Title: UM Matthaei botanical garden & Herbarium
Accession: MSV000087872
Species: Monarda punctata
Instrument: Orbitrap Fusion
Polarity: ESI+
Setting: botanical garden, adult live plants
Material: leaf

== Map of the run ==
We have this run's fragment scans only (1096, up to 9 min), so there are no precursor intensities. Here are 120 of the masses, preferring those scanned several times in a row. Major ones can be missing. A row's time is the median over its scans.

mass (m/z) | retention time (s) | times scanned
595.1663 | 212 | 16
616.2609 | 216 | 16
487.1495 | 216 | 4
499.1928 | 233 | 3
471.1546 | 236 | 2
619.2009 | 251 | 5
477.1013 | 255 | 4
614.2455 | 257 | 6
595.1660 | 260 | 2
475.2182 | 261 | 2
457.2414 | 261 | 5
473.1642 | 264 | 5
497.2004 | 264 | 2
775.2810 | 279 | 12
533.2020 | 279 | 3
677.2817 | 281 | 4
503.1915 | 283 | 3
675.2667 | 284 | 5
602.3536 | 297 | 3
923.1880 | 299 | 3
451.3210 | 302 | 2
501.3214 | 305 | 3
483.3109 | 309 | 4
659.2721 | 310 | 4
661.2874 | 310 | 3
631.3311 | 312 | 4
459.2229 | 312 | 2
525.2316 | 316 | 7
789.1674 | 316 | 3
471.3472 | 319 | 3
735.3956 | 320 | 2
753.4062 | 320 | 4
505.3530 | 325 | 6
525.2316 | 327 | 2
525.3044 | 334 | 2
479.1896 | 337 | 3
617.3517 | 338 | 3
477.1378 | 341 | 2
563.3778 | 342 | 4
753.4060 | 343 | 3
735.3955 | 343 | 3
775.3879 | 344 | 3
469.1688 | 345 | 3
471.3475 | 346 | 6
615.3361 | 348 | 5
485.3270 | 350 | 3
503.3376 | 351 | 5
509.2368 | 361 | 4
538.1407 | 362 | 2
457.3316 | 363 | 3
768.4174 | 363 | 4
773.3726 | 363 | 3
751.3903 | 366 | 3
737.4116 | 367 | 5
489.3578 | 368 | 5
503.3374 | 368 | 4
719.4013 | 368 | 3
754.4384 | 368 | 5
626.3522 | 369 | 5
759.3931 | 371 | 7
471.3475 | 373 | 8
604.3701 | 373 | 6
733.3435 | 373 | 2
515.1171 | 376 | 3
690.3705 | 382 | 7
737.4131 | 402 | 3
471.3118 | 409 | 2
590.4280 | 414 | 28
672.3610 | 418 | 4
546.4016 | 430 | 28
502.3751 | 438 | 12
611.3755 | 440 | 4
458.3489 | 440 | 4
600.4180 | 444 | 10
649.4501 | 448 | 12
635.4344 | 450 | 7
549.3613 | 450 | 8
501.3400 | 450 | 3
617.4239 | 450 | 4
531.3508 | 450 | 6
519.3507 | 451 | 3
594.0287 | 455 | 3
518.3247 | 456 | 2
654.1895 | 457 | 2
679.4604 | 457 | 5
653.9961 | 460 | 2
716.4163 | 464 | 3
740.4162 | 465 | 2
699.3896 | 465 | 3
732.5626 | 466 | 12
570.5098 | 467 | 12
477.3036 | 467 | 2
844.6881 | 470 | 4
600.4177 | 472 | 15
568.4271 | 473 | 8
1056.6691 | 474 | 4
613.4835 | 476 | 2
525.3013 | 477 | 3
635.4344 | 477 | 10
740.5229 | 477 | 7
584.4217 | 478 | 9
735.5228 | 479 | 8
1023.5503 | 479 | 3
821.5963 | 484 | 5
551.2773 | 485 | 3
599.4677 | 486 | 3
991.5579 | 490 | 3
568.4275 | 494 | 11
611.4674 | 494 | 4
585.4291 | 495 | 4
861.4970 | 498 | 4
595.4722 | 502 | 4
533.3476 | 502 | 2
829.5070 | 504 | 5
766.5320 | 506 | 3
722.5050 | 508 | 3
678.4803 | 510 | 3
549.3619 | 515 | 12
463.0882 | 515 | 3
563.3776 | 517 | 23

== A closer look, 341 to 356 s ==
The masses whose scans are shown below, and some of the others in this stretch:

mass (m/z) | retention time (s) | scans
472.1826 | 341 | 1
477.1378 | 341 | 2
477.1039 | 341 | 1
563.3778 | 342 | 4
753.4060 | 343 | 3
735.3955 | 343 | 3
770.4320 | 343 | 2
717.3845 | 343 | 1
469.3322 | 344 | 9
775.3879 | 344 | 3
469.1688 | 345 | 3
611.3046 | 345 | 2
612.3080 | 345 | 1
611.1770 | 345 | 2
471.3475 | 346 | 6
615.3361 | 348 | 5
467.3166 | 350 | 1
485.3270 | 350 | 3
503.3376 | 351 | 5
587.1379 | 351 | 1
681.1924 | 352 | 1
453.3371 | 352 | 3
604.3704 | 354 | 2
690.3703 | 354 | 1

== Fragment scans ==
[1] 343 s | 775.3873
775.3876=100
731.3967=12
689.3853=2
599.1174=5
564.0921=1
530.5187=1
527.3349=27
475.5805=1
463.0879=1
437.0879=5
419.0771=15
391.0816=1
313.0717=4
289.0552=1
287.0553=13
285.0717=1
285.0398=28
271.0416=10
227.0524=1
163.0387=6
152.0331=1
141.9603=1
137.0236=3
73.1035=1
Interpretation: C39H60NaO14+; most likely C39H60O14 as [M+Na]+. No structure assigned. Estimated probability 0.96.

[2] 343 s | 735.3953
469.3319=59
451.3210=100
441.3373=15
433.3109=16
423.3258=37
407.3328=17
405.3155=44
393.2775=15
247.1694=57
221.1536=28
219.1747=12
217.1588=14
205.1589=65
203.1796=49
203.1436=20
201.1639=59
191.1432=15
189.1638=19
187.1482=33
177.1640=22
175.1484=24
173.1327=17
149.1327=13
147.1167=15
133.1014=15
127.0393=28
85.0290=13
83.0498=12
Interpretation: Assigned ions: 469.3319 C30H45O4+, 451.3210 C30H43O3+, 247.1694 C16H23O2+, 205.1589 C14H21O+, 203.1796 C15H23+, 201.1639 C15H21+. The ion is C39H59O13+. Estimated probability 0.93.

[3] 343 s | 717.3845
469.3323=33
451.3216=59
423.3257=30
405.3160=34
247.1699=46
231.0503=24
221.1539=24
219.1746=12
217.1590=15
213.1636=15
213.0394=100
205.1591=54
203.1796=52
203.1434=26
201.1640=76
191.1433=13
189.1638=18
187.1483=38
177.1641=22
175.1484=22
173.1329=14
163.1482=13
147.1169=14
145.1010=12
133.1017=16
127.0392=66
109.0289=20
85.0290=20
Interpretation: Tentative composition C39H57O12+. Estimated probability 0.60.

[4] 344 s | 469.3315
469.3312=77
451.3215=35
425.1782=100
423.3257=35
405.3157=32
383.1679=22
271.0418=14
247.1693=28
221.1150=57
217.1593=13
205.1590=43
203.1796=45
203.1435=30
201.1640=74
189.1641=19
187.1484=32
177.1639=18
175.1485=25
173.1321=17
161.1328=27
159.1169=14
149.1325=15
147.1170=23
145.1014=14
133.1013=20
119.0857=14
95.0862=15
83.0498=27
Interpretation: The ion is C30H45O4+. Estimated probability 1.00. Likely class: Prenol lipids.

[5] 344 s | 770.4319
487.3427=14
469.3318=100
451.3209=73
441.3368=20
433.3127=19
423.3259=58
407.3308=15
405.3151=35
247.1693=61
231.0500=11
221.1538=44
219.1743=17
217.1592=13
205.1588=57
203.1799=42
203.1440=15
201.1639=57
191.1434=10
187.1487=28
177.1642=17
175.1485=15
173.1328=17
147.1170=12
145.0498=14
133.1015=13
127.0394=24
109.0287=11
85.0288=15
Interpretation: Appears at about the same time as scan 1, and together they fit one molecule, C39H60O14, as [M+Na]+ there and [M+NH4]+ here. That would make the ion C39H64NO14+.

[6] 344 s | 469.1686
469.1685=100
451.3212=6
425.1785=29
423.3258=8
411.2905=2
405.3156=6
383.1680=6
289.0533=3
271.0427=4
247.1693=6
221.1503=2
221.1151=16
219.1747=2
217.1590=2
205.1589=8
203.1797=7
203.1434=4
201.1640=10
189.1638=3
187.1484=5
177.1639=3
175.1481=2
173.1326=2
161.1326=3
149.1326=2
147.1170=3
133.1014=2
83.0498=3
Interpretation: C20H30NaO11+; most likely C20H30O11 as [M+Na]+. No structure assigned. A better scan would help confirm this. Estimated probability 0.83.

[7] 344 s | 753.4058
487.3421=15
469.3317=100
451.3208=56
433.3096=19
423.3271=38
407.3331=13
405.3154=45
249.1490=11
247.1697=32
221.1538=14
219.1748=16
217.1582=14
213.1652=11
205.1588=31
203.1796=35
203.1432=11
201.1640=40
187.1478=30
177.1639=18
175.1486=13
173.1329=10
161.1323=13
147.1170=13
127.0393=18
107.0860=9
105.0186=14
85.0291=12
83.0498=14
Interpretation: Comes out with scan 1, and the two masses fit one molecule, C39H60O14, as [M+Na]+ there and [M+H]+ here. The ion is then C39H61O14+.

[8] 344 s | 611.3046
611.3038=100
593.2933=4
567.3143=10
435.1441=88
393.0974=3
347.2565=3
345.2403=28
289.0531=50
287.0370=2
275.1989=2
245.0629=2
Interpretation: C29H48NaO12+; most likely C29H48O12 as [M+Na]+. No structure assigned. Estimated probability 0.86. Likely class: Prenol lipids. A better scan would help confirm this.

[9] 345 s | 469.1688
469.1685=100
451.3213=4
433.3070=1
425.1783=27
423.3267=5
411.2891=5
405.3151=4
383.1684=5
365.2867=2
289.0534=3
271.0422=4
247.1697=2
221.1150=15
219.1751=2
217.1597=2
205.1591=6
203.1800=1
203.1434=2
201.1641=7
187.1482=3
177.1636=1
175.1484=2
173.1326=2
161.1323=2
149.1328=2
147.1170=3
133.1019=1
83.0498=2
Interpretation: C20H30NaO11+; most likely C20H30O11 as [M+Na]+. No structure assigned. A better scan would help confirm this. Estimated probability 0.82.

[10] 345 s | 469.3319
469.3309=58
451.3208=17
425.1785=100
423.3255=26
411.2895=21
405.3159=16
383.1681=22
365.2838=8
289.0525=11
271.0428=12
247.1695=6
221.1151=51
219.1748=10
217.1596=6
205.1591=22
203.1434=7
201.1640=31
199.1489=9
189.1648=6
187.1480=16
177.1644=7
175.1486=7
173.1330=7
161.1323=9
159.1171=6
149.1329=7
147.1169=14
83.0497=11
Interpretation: Assigned product ions: 423.3255 C29H43O2+, 201.1640 C15H21+. The ion is C30H45O4+.

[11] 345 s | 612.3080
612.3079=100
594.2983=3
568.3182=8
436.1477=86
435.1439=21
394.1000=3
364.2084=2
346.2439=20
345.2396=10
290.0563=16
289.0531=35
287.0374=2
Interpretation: Tentative composition C29H48NaO12+. The selected precursor is its M+1 isotope peak.

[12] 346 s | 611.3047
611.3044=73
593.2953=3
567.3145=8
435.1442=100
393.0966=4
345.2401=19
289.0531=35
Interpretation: Tentative composition C29H48NaO12+. A better scan would help confirm this.

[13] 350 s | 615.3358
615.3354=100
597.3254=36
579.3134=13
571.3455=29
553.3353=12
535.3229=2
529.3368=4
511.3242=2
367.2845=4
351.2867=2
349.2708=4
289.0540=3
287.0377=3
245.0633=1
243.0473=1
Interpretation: Fragments: 597.3254 C29H50NaO11+, 571.3455 C28H52NaO10+, 553.3353 C28H50NaO9+. C29H52NaO12+; most likely C29H52O12 as [M+Na]+. No structure assigned. Estimated probability 0.84.

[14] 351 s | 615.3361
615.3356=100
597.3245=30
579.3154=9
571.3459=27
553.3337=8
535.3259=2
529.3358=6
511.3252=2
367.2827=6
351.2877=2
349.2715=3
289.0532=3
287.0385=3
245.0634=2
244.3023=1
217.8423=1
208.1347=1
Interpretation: Fragment formulas: 597.3245 C29H50NaO11+, 571.3459 C28H52NaO10+. C29H52NaO12+; most likely C29H52O12 as [M+Na]+. No structure assigned. Estimated probability 0.85.

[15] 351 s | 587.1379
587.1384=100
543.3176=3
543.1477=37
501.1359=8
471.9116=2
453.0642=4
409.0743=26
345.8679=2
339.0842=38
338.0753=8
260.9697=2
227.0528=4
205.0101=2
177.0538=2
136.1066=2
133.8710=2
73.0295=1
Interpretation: Assigned ions: 543.1477 C25H28NaO12+, 501.1359 C23H26NaO11+, 453.0642 C17H18NaO13+, 409.0743 C16H18NaO11+, 339.0842 C17H16NaO6+, 227.0528 C8H12NaO6+. C26H28NaO14+; most likely C26H28O14 as [M+Na]+. No structure assigned. Estimated probability 0.99. Likely class: Flavonoids.

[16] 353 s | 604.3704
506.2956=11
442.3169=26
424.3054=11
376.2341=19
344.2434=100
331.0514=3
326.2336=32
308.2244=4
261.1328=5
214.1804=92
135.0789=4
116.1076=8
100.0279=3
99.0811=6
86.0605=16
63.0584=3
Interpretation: Formula candidates: C30H54NO11+, score 0.73. Losses from the precursor: C6H10O5 to 442.3169. Low-mass fragments fit 116.1076 C6H14NO+, 99.0811 C6H11O+, 86.0605 C4H8NO+.

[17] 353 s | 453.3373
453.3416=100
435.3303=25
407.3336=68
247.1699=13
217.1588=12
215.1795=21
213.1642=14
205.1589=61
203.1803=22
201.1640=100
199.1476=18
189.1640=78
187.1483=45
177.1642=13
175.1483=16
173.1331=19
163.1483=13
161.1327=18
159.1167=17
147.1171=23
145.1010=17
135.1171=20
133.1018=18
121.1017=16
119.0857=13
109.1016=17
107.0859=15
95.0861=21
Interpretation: Low-mass fragments fit 173.1331 C13H17+, 147.1171 C11H15+, 135.1171 C10H15+, 133.1018 C10H13+, 95.0861 C7H11+.

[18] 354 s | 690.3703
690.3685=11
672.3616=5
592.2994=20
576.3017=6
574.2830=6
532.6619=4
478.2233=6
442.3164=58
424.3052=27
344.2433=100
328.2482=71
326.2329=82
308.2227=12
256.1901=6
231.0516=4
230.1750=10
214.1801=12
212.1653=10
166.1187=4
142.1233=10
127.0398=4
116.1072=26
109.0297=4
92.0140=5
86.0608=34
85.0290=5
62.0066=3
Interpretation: Formula candidates: C33H56NO14+, score 0.89. Assuming C33H56NO14+: peaks explained: 344.2433 C18H34NO5+, 326.2329 C18H32NO4+.

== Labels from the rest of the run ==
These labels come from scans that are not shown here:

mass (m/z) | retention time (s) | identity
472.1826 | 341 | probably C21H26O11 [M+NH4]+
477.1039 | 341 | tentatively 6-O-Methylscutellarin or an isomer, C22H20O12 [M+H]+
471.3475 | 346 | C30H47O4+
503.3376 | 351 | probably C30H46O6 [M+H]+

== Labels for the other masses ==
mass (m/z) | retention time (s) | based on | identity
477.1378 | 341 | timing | probably [M+Na]+ of the molecule that gives 472.1826 (C21H26O11)
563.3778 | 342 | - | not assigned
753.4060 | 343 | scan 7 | probably C39H60O14 [M+H]+
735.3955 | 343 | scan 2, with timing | probably [M+H-H2O]+ of the molecule that gives 753.4060 (C39H60O14)
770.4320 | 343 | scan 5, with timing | probably [M+NH4]+ of the molecule that gives 753.4060 (C39H60O14)
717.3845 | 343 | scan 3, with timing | probably [M+H-2H2O]+ of the molecule that gives 753.4060 (C39H60O14)
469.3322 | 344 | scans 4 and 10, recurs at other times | C30H45O4+ (perhaps background, or a peak's tail)
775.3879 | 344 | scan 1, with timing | probably [M+Na]+ of the molecule that gives 753.4060 (C39H60O14)
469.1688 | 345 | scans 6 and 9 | probably C20H30O11 [M+Na]+
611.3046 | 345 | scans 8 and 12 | probably C29H48O12 [M+Na]+
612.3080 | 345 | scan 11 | perhaps an isotope peak of C29H48NaO12+
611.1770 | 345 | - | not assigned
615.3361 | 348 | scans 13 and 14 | probably C29H52O12 [M+Na]+
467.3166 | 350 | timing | probably [M+H-2H2O]+ of the molecule that gives 503.3376 (C30H46O6)
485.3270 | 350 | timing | probably [M+H-H2O]+ of the molecule that gives 503.3376 (C30H46O6)
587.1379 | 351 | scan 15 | probably C26H28O14 [M+Na]+
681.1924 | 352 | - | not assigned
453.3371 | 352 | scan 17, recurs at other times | not assigned (perhaps background, or a peak's tail)
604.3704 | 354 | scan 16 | not assigned
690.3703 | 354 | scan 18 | not assigned

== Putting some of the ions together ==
- At 341 s, 2 masses probably come from one molecule, C21H26O11: 472.1826 [M+NH4]+ and 477.1378 [M+Na]+.
- At 343 s, 5 masses probably come from one molecule, C39H60O14: 753.4060 [M+H]+, 775.3879 [M+Na]+, 770.4320 [M+NH4]+, 735.3955 [M+H-H2O]+ and 717.3845 [M+H-2H2O]+.
- At 351 s, 3 masses probably come from one molecule, C30H46O6: 503.3376 [M+H]+, 485.3270 [M+H-H2O]+ and 467.3166 [M+H-2H2O]+.